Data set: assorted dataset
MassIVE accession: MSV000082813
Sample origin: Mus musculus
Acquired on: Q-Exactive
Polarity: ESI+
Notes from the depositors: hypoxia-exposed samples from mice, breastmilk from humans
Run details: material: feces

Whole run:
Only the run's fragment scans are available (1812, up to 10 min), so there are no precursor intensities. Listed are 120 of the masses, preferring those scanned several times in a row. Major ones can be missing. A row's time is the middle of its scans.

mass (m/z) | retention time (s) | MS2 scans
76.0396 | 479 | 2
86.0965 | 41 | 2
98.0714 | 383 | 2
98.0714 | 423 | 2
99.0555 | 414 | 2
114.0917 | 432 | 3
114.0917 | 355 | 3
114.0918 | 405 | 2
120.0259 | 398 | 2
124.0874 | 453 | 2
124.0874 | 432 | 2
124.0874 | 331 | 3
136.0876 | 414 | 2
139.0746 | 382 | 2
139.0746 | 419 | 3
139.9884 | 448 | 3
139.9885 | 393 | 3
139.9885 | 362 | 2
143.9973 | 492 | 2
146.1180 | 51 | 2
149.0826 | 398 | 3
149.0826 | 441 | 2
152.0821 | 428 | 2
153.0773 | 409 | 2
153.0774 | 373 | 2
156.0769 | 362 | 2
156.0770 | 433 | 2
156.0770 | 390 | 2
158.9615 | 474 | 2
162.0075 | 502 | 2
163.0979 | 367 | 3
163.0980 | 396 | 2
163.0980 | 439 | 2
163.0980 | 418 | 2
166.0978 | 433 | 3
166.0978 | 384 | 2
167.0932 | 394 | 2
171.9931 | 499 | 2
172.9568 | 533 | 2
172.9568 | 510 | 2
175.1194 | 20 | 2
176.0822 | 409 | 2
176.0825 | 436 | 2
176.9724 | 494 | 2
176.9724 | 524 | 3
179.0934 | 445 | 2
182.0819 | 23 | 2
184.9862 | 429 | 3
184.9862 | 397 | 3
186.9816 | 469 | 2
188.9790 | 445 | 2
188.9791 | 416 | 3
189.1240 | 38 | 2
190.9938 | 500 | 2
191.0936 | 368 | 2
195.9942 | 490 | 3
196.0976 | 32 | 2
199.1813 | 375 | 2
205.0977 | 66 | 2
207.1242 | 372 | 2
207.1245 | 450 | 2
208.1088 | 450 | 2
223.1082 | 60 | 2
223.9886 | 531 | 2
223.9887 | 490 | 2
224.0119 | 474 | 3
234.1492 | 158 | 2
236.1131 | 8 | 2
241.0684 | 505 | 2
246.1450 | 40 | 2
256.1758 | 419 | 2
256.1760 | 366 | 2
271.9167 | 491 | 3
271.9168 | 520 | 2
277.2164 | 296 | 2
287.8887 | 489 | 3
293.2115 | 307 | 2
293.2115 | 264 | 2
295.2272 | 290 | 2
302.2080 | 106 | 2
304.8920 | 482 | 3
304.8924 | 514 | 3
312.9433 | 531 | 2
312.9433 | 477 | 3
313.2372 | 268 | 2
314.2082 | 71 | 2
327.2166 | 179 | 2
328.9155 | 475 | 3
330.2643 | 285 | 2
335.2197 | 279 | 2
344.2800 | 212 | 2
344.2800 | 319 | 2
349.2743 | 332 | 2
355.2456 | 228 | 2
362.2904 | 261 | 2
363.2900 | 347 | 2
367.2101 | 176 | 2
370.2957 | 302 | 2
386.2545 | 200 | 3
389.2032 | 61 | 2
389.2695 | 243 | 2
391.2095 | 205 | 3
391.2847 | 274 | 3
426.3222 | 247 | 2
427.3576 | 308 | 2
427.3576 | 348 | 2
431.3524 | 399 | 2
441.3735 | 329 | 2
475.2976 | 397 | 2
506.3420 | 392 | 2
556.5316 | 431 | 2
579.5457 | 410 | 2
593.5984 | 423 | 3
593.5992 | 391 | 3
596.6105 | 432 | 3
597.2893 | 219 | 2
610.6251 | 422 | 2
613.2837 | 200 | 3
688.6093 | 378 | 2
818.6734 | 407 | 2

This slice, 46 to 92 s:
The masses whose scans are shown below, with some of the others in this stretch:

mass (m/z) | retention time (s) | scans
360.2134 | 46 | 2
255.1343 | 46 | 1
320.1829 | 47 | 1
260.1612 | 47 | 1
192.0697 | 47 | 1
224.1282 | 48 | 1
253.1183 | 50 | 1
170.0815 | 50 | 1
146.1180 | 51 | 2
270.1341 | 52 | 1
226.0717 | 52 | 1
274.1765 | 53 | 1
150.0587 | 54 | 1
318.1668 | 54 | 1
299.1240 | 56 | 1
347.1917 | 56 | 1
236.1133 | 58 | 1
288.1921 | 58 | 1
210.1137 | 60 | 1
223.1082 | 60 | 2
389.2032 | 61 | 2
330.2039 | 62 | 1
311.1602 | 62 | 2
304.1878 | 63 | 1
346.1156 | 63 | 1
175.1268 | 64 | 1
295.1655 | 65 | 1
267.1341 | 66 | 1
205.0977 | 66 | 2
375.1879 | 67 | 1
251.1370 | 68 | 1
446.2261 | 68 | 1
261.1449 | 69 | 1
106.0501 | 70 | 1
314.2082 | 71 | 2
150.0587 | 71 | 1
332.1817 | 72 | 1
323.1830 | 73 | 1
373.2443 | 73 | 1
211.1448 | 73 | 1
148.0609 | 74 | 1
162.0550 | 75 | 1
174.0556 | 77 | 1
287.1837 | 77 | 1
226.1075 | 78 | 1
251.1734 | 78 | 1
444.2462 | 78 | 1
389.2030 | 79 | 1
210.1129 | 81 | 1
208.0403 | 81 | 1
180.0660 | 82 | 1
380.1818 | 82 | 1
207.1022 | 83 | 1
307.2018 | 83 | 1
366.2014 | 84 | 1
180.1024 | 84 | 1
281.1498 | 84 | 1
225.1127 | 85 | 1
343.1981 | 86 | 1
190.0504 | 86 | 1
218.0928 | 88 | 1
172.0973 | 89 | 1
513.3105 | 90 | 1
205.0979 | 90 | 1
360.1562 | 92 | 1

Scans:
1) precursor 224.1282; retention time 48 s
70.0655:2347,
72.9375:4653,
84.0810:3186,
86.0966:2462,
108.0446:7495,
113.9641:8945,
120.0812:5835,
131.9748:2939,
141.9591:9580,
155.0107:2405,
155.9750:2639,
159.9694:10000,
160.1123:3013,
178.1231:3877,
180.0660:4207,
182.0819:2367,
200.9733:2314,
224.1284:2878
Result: Ion formula probably C12H18NO3+. Some main peaks are unassigned, so the spectrum may be mixed.

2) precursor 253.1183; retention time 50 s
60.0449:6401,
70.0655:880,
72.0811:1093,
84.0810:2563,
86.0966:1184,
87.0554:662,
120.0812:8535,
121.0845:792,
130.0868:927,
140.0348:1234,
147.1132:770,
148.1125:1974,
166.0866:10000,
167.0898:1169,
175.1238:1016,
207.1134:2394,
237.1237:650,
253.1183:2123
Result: [M+H]+, C12H16N2O4, NC(CO)C(=O)NC(Cc1ccccc1)C(=O)O, Ser-phe [level 2].
Peak assignments:
60.0449 = C2H6NO+
70.0655 = C4H8N+
72.0811 = C4H10N+
84.0810 = C5H10N+
86.0966 = C5H12N+
87.0554 = C3H7N2O+
120.0812 = C8H10N+ phenylalanine immonium
130.0868 = C6H12NO2+
166.0866 = C9H12NO2+ (C3H5NO2 lost)
207.1134 = C11H15N2O2+ (CH2O2 lost)
253.1183 = C12H17N2O4+ (precursor)

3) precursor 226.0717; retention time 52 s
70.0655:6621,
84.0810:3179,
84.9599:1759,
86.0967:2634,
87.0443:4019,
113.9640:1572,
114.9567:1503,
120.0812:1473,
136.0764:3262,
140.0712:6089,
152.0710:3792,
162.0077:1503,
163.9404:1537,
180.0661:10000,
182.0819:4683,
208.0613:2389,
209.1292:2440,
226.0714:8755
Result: Ion formula probably C10H12NO5+.
Peak assignments:
70.0655 = C4H8N+
87.0443 = C4H7O2+
120.0812 = C8H10N+
136.0764 = C8H10NO+ (C2H2O4 lost)
140.0712 = C7H10NO2+ (C3H2O3 lost)
152.0710 = C8H10NO2+ (C2H2O3 lost)
180.0661 = C9H10NO3+ (CH2O2 lost)
182.0819 = C9H12NO3+ (CO2 lost)
208.0613 = C10H10NO4+ (H2O lost)
226.0714 = C10H12NO5+ (precursor)

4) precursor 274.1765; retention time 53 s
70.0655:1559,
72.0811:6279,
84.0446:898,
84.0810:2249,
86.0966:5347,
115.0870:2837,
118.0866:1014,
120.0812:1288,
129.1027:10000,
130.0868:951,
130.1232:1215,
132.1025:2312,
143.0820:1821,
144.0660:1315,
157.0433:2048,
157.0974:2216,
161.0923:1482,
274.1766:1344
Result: Ion C12H24N3O4+, likely [M+H]+ of C12H23N3O4; structure open.
Peak assignments:
70.0655 = C4H8N+
72.0811 = C4H10N+
84.0446 = C4H6NO+
84.0810 = C5H10N+
86.0966 = C5H12N+
115.0870 = C5H11N2O+
118.0866 = C5H12NO2+
120.0812 = C8H10N+
129.1027 = C6H13N2O+
130.0868 = C6H12NO2+
130.1232 = C7H16NO+
132.1025 = C6H14NO2+
143.0820 = C6H11N2O2+
144.0660 = C6H10NO3+
157.0974 = C7H13N2O2+
161.0923 = C6H13N2O3+
274.1766 = C12H24N3O4+ (precursor)
Candidates for C12H23N3O4 [M+H]+, with the chance of each:
6% Gly-Val-Val, CC(C)C(NC(=O)C(NC(=O)CN)C(C)C)C(=O)O
4% Ala-Ala-Ile, CCC(C)C(NC(=O)C(C)NC(=O)C(C)N)C(=O)O
90% not listed

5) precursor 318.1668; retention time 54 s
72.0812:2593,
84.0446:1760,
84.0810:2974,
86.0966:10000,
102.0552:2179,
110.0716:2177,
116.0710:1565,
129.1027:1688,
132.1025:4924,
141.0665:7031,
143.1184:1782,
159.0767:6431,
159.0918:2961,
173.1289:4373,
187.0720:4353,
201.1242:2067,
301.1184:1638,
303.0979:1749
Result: Ion C13H24N3O6+, likely [M+H]+ of C13H23N3O6; structure open.
Peak assignments:
72.0812 = C4H10N+
84.0446 = C4H6NO+
84.0810 = C5H10N+
86.0966 = C5H12N+
102.0552 = C4H8NO2+
110.0716 = C5H8N3+
116.0710 = C5H10NO2+
129.1027 = C6H13N2O+
132.1025 = C6H14NO2+
141.0665 = C6H9N2O2+
143.1184 = C7H15N2O+
159.0767 = C6H11N2O3+
159.0918 = C10H11N2+
173.1289 = C8H17N2O2+
187.0720 = C7H11N2O4+
201.1242 = C9H17N2O3+

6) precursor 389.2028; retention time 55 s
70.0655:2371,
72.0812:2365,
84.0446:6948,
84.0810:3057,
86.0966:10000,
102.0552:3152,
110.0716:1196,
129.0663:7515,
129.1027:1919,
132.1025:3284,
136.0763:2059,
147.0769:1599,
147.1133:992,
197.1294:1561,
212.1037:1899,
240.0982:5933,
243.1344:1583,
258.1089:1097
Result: Ion C16H29N4O7+, likely [M+H]+ of C16H28N4O7; structure open.
Peak assignments:
70.0655 = C4H8N+
72.0812 = C4H10N+
84.0446 = C4H6NO+
84.0810 = C5H10N+
86.0966 = C5H12N+
102.0552 = C4H8NO2+
110.0716 = C5H8N3+
129.0663 = C5H9N2O2+
129.1027 = C6H13N2O+
132.1025 = C6H14NO2+
136.0763 = C8H10NO+
147.0769 = C5H11N2O3+
147.1133 = C6H15N2O2+
197.1294 = C10H17N2O2+
212.1037 = C9H14N3O3+
240.0982 = C10H14N3O4+
243.1344 = C11H19N2O4+
258.1089 = C10H16N3O5+
Candidates for C16H28N4O7 [M+H]+, with the chance of each:
6% Gln-Glu-Ile, CCC(C)C(NC(=O)C(CCC(=O)O)NC(=O)C(N)CCC(N)=O)C(=O)O
4% Glu-Gln-Ile, CCC(C)C(NC(=O)C(CCC(N)=O)NC(=O)C(N)CCC(=O)O)C(=O)O
90% not listed

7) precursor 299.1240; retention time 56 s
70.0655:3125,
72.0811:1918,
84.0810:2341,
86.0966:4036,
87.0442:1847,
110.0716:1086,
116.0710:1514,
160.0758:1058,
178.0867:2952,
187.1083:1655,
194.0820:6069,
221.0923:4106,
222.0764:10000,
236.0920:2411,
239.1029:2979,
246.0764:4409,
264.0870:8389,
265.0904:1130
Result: Ion formula probably C13H19N2O6+.
Peak assignments:
70.0655 = C4H8N+
72.0811 = C4H10N+
84.0810 = C5H10N+
86.0966 = C5H12N+
87.0442 = C4H7O2+
116.0710 = C5H10NO2+
160.0758 = C10H10NO+
178.0867 = C10H12NO2+
187.1083 = C8H15N2O3+
194.0820 = C10H12NO3+
221.0923 = C11H13N2O3+ (C2H6O3 lost)
222.0764 = C11H12NO4+ (C2H7NO2 lost)
236.0920 = C12H14NO4+ (CH5NO2 lost)
239.1029 = C11H15N2O4+ (C2H4O2 lost)
246.0764 = C13H12NO4+ (2 H2O + NH3 lost)
264.0870 = C13H14NO5+ (H2O + NH3 lost)
Candidates for C13H15NO6 [M+NH4]+, with the chance of each:
16% O=C(O)CCc1cc(O)c2n(c1=O)C(C(=O)O)CCC2
84% not listed

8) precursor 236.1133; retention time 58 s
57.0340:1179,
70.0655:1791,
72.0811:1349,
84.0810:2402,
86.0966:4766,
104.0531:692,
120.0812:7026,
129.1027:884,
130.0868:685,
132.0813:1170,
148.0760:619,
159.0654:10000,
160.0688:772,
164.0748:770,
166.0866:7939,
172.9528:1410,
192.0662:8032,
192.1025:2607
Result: The ion is C9H18NO6+.
Peak assignments:
57.0340 = C3H5O+
159.0654 = C7H11O4+ (C2H7NO2 lost)

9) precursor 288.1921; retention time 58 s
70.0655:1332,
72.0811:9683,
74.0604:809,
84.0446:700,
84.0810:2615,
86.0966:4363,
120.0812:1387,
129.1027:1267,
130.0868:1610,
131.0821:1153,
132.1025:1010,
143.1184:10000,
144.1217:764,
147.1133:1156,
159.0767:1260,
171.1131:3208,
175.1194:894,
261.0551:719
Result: Ion C13H26N3O4+, likely [M+H]+ of C13H25N3O4; structure open.
Peak assignments:
70.0655 = C4H8N+
72.0811 = C4H10N+
74.0604 = C3H8NO+
84.0446 = C4H6NO+
84.0810 = C5H10N+
86.0966 = C5H12N+
120.0812 = C8H10N+
129.1027 = C6H13N2O+
130.0868 = C6H12NO2+
131.0821 = C5H11N2O2+
132.1025 = C6H14NO2+
143.1184 = C7H15N2O+
147.1133 = C6H15N2O2+
159.0767 = C6H11N2O3+
171.1131 = C8H15N2O2+
Candidates for C13H25N3O4 [M+H]+, with the chance of each:
35% Ala-Val-Val, CC(N)C(=O)NC(C(=O)NC(C(=O)O)C(C)C)C(C)C
4% Val-Ala-Val, CC(NC(=O)C(N)C(C)C)C(=O)NC(C(=O)O)C(C)C
61% not listed

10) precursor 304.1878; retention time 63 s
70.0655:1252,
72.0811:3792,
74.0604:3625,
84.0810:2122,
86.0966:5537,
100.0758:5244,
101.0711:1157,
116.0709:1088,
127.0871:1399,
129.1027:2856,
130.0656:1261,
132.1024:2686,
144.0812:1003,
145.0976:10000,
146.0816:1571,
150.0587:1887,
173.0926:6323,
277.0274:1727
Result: Ion C13H26N3O5+, likely [M+H]+ of C13H25N3O5; structure open.
Peak assignments:
70.0655 = C4H8N+
72.0811 = C4H10N+
74.0604 = C3H8NO+
84.0810 = C5H10N+
86.0966 = C5H12N+
100.0758 = C5H10NO+
101.0711 = C4H9N2O+
116.0709 = C5H10NO2+
127.0871 = C6H11N2O+
129.1027 = C6H13N2O+
130.0656 = C9H8N+
132.1024 = C6H14NO2+
144.0812 = C10H10N+
145.0976 = C6H13N2O2+
146.0816 = C6H12NO3+
173.0926 = C7H13N2O3+
Candidates for C13H25N3O5 [M+H]+, with the chance of each:
9% Thr-Ala-Ile, CCC(C)C(NC(=O)C(C)NC(=O)C(N)C(C)O)C(=O)O
5% Thr-Ala-Leu, CC(C)CC(NC(=O)C(C)NC(=O)C(N)C(C)O)C(=O)O
3% Ala-Thr-Ile, CCC(C)C(NC(=O)C(NC(=O)C(C)N)C(C)O)C(=O)O
83% not listed

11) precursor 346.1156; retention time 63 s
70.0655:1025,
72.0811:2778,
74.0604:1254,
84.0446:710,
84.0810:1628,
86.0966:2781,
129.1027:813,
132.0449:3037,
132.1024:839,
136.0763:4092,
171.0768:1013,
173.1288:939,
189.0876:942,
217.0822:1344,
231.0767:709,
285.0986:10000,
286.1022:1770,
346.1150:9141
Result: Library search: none. Formula candidates: C15H16N5O5+ 0.49. Low-mass fragments fit 173.1288 C8H17N2O2+, 171.0768 C7H11N2O3+, 136.0763 C8H10NO+, 132.1024 C6H14NO2+, 129.1027 C6H13N2O+, 86.0966 C5H12N+, 84.0810 C5H10N+, 84.0446 C4H6NO+, 74.0604 C3H8NO+, 72.0811 C4H10N+, 70.0655 C4H8N+. Possible markers: 136.0763 (tyrosine immonium), 86.0966 (leucine or isoleucine immonium), 84.0810 (lysine or pipecolate immonium).

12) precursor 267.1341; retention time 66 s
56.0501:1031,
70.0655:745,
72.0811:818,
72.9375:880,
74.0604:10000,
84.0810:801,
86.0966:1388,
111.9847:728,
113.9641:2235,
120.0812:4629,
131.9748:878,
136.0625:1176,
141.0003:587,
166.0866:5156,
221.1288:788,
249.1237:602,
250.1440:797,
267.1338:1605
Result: Formula C13H18N2O4, ion [M+H]+. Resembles H-Thr-Phe-OH (CC(O)C(N)C(=O)NC(Cc1ccccc1)C(=O)O) but not peak for peak; possibly an isomer.
Peak assignments:
56.0501 = C3H6N+
70.0655 = C4H8N+
72.0811 = C4H10N+
74.0604 = C3H8NO+
84.0810 = C5H10N+
86.0966 = C5H12N+
120.0812 = C8H10N+
166.0866 = C9H12NO2+
221.1288 = C12H17N2O2+ (CH2O2 lost)
249.1237 = C13H17N2O3+ (H2O lost)
267.1338 = C13H19N2O4+ (precursor)

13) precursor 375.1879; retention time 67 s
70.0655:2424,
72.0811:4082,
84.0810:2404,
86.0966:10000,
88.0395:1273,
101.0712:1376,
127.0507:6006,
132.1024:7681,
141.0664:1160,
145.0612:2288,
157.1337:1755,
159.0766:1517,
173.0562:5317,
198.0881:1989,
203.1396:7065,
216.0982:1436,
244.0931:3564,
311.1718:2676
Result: Ion C15H27N4O7+, likely [M+H]+ of C15H26N4O7; structure open.
Peak assignments:
70.0655 = C4H8N+
72.0811 = C4H10N+
84.0810 = C5H10N+
86.0966 = C5H12N+
88.0395 = C3H6NO2+
101.0712 = C4H9N2O+
127.0507 = C5H7N2O2+
132.1024 = C6H14NO2+
141.0664 = C6H9N2O2+
145.0612 = C5H9N2O3+
157.1337 = C8H17N2O+
159.0766 = C6H11N2O3+
173.0562 = C6H9N2O4+
198.0881 = C8H12N3O3+
203.1396 = C9H19N2O3+
216.0982 = C8H14N3O4+
244.0931 = C9H14N3O5+
311.1718 = C14H23N4O4+ (CH2O2 + H2O lost)

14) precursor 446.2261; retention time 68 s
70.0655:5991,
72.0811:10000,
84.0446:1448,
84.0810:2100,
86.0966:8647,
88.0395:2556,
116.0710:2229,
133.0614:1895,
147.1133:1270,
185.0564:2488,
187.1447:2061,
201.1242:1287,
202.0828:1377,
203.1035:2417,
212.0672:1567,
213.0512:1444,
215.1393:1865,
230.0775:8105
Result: Ion C18H32N5O8+, likely [M+H]+ of C18H31N5O8; structure open.
Peak assignments:
70.0655 = C4H8N+
72.0811 = C4H10N+
84.0446 = C4H6NO+
84.0810 = C5H10N+
86.0966 = C5H12N+
88.0395 = C3H6NO2+
116.0710 = C5H10NO2+
133.0614 = C4H9N2O3+
147.1133 = C6H15N2O2+
185.0564 = C7H9N2O4+
187.1447 = C9H19N2O2+
201.1242 = C9H17N2O3+
202.0828 = C7H12N3O4+
203.1035 = C8H15N2O4+
212.0672 = C8H10N3O4+
213.0512 = C8H9N2O5+
215.1393 = C10H19N2O3+
230.0775 = C8H12N3O5+

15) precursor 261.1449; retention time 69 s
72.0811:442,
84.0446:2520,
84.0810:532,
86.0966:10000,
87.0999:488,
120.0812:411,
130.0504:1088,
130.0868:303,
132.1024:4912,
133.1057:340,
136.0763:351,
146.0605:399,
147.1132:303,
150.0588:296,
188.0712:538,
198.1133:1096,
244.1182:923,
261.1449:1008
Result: Neutral formula C11H20N2O5 ([M+H]+); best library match gamma-Glutamylleucine, SMILES C(=O)(CCC(N)C(=O)O)NC(CC(C)C)C(=O)O. Isomers are not excluded.
Peak assignments:
84.0446 = C4H6NO+
86.0966 = C5H12N+
130.0504 = C5H8NO3+
132.1024 = C6H14NO2+
198.1133 = C10H16NO3+ (CH5NO2 lost)
244.1182 = C11H18NO5+ (NH3 lost)
261.1449 = C11H21N2O5+ (precursor)

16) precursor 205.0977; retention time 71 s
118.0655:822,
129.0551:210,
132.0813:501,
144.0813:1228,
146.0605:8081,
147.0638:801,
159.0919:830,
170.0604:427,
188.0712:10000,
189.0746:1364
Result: Neutral formula C11H12N2O2 ([M+H]+); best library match Tryptophan, SMILES c1(CC(N)C(=O)O)c[nH]c2ccccc12. The isomer O=C(O)CNCc1c[nH]c2ccccc12 fits about as well.
Peak assignments:
118.0655 = C8H8N+ (C3H5NO2 lost)
132.0813 = C9H10N+ (C2H3NO2 lost)
144.0813 = C10H10N+ (CH3NO2 lost)
146.0605 = C9H8NO+ (C2H5NO lost)
159.0919 = C10H11N2+ (CH2O2 lost)
170.0604 = C11H8NO+ (H2O + NH3 lost)
188.0712 = C11H10NO2+ (NH3 lost)

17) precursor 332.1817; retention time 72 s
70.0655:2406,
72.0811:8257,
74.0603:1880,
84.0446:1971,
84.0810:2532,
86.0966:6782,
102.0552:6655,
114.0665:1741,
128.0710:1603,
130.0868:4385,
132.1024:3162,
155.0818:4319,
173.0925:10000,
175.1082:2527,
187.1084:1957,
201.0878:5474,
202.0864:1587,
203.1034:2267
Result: Ion C14H26N3O6+, likely [M+H]+ of C14H25N3O6; structure open.
Peak assignments:
70.0655 = C4H8N+
72.0811 = C4H10N+
74.0603 = C3H8NO+
84.0446 = C4H6NO+
84.0810 = C5H10N+
86.0966 = C5H12N+
102.0552 = C4H8NO2+
114.0665 = C4H8N3O+
128.0710 = C6H10NO2+
130.0868 = C6H12NO2+
132.1024 = C6H14NO2+
155.0818 = C7H11N2O2+
173.0925 = C7H13N2O3+
175.1082 = C7H15N2O3+
187.1084 = C8H15N2O3+
201.0878 = C8H13N2O4+
202.0864 = C12H12NO2+
203.1034 = C8H15N2O4+

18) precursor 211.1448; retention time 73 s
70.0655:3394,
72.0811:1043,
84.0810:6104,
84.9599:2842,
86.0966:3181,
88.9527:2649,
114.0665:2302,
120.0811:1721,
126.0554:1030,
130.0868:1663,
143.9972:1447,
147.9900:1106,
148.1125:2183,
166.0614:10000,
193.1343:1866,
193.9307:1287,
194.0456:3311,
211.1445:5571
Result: Ion formula probably C11H19N2O2+.

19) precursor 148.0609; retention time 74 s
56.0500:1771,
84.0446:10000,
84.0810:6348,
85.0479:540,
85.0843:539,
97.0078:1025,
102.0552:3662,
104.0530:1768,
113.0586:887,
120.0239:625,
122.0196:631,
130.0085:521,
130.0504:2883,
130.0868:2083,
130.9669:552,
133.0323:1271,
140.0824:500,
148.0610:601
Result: Best structure, with high confidence: glutamic acid, NC(CCC(=O)O)C(=O)O (C5H9NO4, [M+H]+). Class: Carboxylic acids and derivatives.
Peak assignments:
56.0500 = C3H6N+ (C2H4O4 lost)
84.0446 = C4H6NO+ (CH2O2 + H2O lost)
102.0552 = C4H8NO2+ (CH2O2 lost)
130.0504 = C5H8NO3+ (H2O lost)
148.0610 = C5H10NO4+ (precursor)
Candidates for C5H9NO4 [M+H]+, with the chance of each:
96% glutamic acid, NC(CCC(=O)O)C(=O)O
4% not listed

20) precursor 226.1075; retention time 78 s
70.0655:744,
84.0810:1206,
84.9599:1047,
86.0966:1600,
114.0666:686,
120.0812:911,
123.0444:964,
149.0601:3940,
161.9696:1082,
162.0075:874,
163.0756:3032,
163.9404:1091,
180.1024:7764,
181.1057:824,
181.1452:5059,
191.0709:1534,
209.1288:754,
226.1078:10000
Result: The ion is C11H16NO4+.
Peak assignments:
70.0655 = C4H8N+
84.0810 = C5H10N+
86.0966 = C5H12N+
120.0812 = C8H10N+
123.0444 = C7H7O2+
149.0601 = C9H9O2+ (C2H7NO2 lost)
163.0756 = C10H11O2+ (CH5NO2 lost)
180.1024 = C10H14NO2+ (CH2O2 lost)
191.0709 = C11H11O3+ (H2O + NH3 lost)
226.1078 = C11H16NO4+ (precursor)

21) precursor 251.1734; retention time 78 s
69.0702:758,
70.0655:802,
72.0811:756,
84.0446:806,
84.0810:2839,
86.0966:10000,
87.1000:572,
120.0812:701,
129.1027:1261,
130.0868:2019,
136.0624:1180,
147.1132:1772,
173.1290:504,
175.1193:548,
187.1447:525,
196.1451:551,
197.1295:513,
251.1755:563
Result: Ion formula probably C14H23N2O2+.
Peak assignments:
69.0702 = C5H9+
70.0655 = C4H8N+
72.0811 = C4H10N+
84.0446 = C4H6NO+
84.0810 = C5H10N+
86.0966 = C5H12N+
120.0812 = C8H10N+
129.1027 = C6H13N2O+
130.0868 = C6H12NO2+
147.1132 = C6H15N2O2+
173.1290 = C8H17N2O2+ (C6H6 lost)
187.1447 = C9H19N2O2+ (C5H4 lost)
197.1295 = C10H17N2O2+ (C4H6 lost)
251.1755 = C14H23N2O2+ (precursor)

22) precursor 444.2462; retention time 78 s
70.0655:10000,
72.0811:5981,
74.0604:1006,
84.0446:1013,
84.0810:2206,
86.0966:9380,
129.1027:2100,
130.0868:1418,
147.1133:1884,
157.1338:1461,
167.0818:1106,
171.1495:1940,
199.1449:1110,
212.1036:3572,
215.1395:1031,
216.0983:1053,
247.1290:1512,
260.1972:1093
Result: Ion C19H34N5O7+, likely [M+H]+ of C19H33N5O7; structure open.
Peak assignments:
70.0655 = C4H8N+
72.0811 = C4H10N+
74.0604 = C3H8NO+
84.0446 = C4H6NO+
84.0810 = C5H10N+
86.0966 = C5H12N+
129.1027 = C6H13N2O+
130.0868 = C6H12NO2+
147.1133 = C6H15N2O2+
157.1338 = C8H17N2O+
167.0818 = C8H11N2O2+
171.1495 = C9H19N2O+
199.1449 = C10H19N2O2+
212.1036 = C9H14N3O3+
215.1395 = C10H19N2O3+
216.0983 = C8H14N3O4+
247.1290 = C10H19N2O5+
260.1972 = C12H26N3O3+

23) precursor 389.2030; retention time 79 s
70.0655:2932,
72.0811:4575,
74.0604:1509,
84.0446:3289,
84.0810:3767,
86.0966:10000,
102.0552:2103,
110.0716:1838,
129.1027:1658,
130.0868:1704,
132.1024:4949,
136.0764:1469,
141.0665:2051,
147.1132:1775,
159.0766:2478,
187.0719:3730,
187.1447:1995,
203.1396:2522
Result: Ion C16H29N4O7+, likely [M+H]+ of C16H28N4O7; structure open.
Peak assignments:
70.0655 = C4H8N+
72.0811 = C4H10N+
74.0604 = C3H8NO+
84.0446 = C4H6NO+
84.0810 = C5H10N+
86.0966 = C5H12N+
102.0552 = C4H8NO2+
110.0716 = C5H8N3+
129.1027 = C6H13N2O+
130.0868 = C6H12NO2+
132.1024 = C6H14NO2+
136.0764 = C8H10NO+
141.0665 = C6H9N2O2+
147.1132 = C6H15N2O2+
159.0766 = C6H11N2O3+
187.0719 = C7H11N2O4+
187.1447 = C9H19N2O2+
203.1396 = C9H19N2O3+
Candidates for C16H28N4O7 [M+H]+, with the chance of each:
6% Gln-Glu-Ile, CCC(C)C(NC(=O)C(CCC(=O)O)NC(=O)C(N)CCC(N)=O)C(=O)O
4% Glu-Gln-Ile, CCC(C)C(NC(=O)C(CCC(N)=O)NC(=O)C(N)CCC(=O)O)C(=O)O
90% not listed

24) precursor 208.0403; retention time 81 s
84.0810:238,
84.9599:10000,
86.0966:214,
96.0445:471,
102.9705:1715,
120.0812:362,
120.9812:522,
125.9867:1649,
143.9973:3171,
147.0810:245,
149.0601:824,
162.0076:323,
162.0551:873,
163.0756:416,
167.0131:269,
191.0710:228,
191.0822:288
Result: Reads as calcium adduct ion (CaC7H10N3O2+).

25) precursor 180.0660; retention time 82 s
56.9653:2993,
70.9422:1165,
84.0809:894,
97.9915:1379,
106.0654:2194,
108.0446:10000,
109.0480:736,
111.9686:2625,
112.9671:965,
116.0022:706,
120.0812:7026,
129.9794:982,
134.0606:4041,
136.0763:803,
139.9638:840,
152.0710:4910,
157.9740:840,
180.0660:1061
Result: The ion is C9H10NO3+.
Peak assignments:
106.0654 = C7H8N+ (C2H2O3 lost)
108.0446 = C6H6NO+ (C3H4O2 lost)
134.0606 = C8H8NO+ (CH2O2 lost)
136.0763 = C8H10NO+ (CO2 lost)
152.0710 = C8H10NO2+ (CO lost)
180.0660 = C9H10NO3+ (precursor)
Candidates, with the chance of each:
12% 2-[2-formyl-5-(hydroxymethyl)pyrrol-1-yl]propanoic acid, CC(C(=O)O)n1c(C=O)ccc1CO as [M+H-H2O]+ (in silico)
8% CC1C(=O)OCc2ccc(C=O)n21 as [M+H]+
80% not listed

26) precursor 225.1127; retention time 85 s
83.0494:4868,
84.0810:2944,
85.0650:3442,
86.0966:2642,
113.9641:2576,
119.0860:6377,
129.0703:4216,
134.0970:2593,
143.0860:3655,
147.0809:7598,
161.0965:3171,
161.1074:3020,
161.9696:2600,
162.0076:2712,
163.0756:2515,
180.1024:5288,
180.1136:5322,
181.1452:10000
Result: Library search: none. No formula scored well. Neutral losses: CH2O2 + H2O to 161.0965. Low-mass fragments fit 161.1074 C10H13N2+, 134.0970 C9H12N+, 119.0860 C9H11+, 86.0966 C5H12N+, 85.0650 C5H9O+, 84.0810 C5H10N+, 83.0494 C5H7O+. Possible markers: 86.0966 (leucine or isoleucine immonium), 84.0810 (lysine or pipecolate immonium).

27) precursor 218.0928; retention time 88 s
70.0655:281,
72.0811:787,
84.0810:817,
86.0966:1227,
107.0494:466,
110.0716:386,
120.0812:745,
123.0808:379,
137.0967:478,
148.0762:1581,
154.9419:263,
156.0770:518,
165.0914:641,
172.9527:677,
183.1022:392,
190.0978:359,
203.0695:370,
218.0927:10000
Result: Ion formula probably C11H12N3O2+. This spectrum alone may not be enough to confirm it.

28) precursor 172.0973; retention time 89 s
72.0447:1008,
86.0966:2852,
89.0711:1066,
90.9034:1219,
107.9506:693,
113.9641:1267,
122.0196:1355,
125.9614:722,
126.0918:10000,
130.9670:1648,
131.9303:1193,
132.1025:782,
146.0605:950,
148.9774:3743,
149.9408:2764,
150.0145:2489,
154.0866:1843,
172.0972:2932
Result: Ion C8H14NO3+, likely [M+H]+ of C8H13NO3; structure open.

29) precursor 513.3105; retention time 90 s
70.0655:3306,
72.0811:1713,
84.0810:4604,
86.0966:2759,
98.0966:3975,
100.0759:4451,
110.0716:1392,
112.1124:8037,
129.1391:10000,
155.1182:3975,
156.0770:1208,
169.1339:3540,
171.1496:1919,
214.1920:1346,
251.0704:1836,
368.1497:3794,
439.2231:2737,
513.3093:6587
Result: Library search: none. Formula candidates: C25H45N4O5S+ 0.15. Low-mass fragments fit 171.1496 C9H19N2O+, 169.1339 C9H17N2O+, 156.0770 C6H10N3O2+, 155.1182 C8H15N2O+, 129.1391 C7H17N2+, 112.1124 C7H14N+, 110.0716 C5H8N3+, 100.0759 C5H10NO+, 98.0966 C6H12N+, 86.0966 C5H12N+, 84.0810 C5H10N+, 72.0811 C4H10N+, 70.0655 C4H8N+. Possible markers: 86.0966 (leucine or isoleucine immonium), 84.0810 (lysine or pipecolate immonium), 70.0655 (proline immonium).

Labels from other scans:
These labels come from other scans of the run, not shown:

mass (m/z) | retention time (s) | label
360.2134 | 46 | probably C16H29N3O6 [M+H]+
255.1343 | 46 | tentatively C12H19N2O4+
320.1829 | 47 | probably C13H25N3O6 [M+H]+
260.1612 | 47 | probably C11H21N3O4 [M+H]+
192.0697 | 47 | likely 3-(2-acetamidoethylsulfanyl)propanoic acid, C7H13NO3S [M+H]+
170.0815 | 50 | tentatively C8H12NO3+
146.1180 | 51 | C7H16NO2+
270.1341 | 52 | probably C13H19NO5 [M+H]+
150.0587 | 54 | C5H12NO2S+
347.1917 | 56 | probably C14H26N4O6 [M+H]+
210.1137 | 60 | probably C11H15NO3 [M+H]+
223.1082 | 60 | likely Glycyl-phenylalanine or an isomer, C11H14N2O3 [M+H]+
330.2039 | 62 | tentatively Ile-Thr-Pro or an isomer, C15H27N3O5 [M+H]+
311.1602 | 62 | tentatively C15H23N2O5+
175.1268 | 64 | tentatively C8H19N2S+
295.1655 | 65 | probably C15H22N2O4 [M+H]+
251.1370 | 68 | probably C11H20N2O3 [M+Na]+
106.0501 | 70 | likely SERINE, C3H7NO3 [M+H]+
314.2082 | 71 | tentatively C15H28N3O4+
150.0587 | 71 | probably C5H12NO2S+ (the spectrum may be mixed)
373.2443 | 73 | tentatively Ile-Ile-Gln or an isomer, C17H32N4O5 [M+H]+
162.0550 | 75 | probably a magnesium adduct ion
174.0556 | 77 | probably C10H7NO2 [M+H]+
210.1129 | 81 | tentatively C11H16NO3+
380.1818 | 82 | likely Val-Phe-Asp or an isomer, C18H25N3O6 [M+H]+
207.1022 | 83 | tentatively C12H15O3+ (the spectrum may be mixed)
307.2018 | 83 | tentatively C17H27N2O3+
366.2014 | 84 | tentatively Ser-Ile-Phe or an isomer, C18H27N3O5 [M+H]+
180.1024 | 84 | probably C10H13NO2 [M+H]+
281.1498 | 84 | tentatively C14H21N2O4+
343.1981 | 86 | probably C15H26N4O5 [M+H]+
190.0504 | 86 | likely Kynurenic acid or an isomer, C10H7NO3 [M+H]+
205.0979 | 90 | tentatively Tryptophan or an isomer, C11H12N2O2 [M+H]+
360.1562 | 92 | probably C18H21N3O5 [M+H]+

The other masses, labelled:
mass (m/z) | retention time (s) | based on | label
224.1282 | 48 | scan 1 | tentatively C12H18NO3+ (the spectrum may be mixed)
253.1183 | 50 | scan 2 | putatively Ser-phe, C12H16N2O4 [M+H]+
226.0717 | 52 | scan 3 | tentatively C10H12NO5+
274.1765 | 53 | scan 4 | probably C12H23N3O4 [M+H]+
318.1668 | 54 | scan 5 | probably C13H23N3O6 [M+H]+
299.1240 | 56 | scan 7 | tentatively C13H19N2O6+
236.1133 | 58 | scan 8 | C9H18NO6+
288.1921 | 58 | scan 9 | probably C13H25N3O4 [M+H]+
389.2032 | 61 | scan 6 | probably C16H28N4O7 [M+H]+
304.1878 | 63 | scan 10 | probably C13H25N3O5 [M+H]+
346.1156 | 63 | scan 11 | unknown
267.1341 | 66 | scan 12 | tentatively H-Thr-Phe-OH or an isomer, C13H18N2O4 [M+H]+
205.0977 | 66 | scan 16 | putatively Tryptophan or an isomer, C11H12N2O2 [M+H]+
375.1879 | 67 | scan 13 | probably C15H26N4O7 [M+H]+
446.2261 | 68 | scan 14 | probably C18H31N5O8 [M+H]+
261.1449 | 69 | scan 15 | putatively gamma-Glutamylleucine or an isomer, C11H20N2O5 [M+H]+
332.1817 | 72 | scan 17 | probably C14H25N3O6 [M+H]+
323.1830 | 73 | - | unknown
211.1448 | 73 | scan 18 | tentatively C11H19N2O2+
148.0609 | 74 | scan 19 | glutamic acid, C5H9NO4 [M+H]+
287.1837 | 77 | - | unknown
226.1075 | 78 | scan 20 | C11H16NO4+
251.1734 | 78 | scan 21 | tentatively C14H23N2O2+
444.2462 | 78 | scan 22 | probably C19H33N5O7 [M+H]+
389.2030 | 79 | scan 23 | probably C16H28N4O7 [M+H]+
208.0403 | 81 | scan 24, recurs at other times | probably a calcium adduct ion (perhaps background, or a peak's tail)
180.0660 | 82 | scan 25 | C9H10NO3+
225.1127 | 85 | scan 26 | unknown
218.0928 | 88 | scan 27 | tentatively C11H12N3O2+
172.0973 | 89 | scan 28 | probably C8H13NO3 [M+H]+
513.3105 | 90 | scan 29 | unknown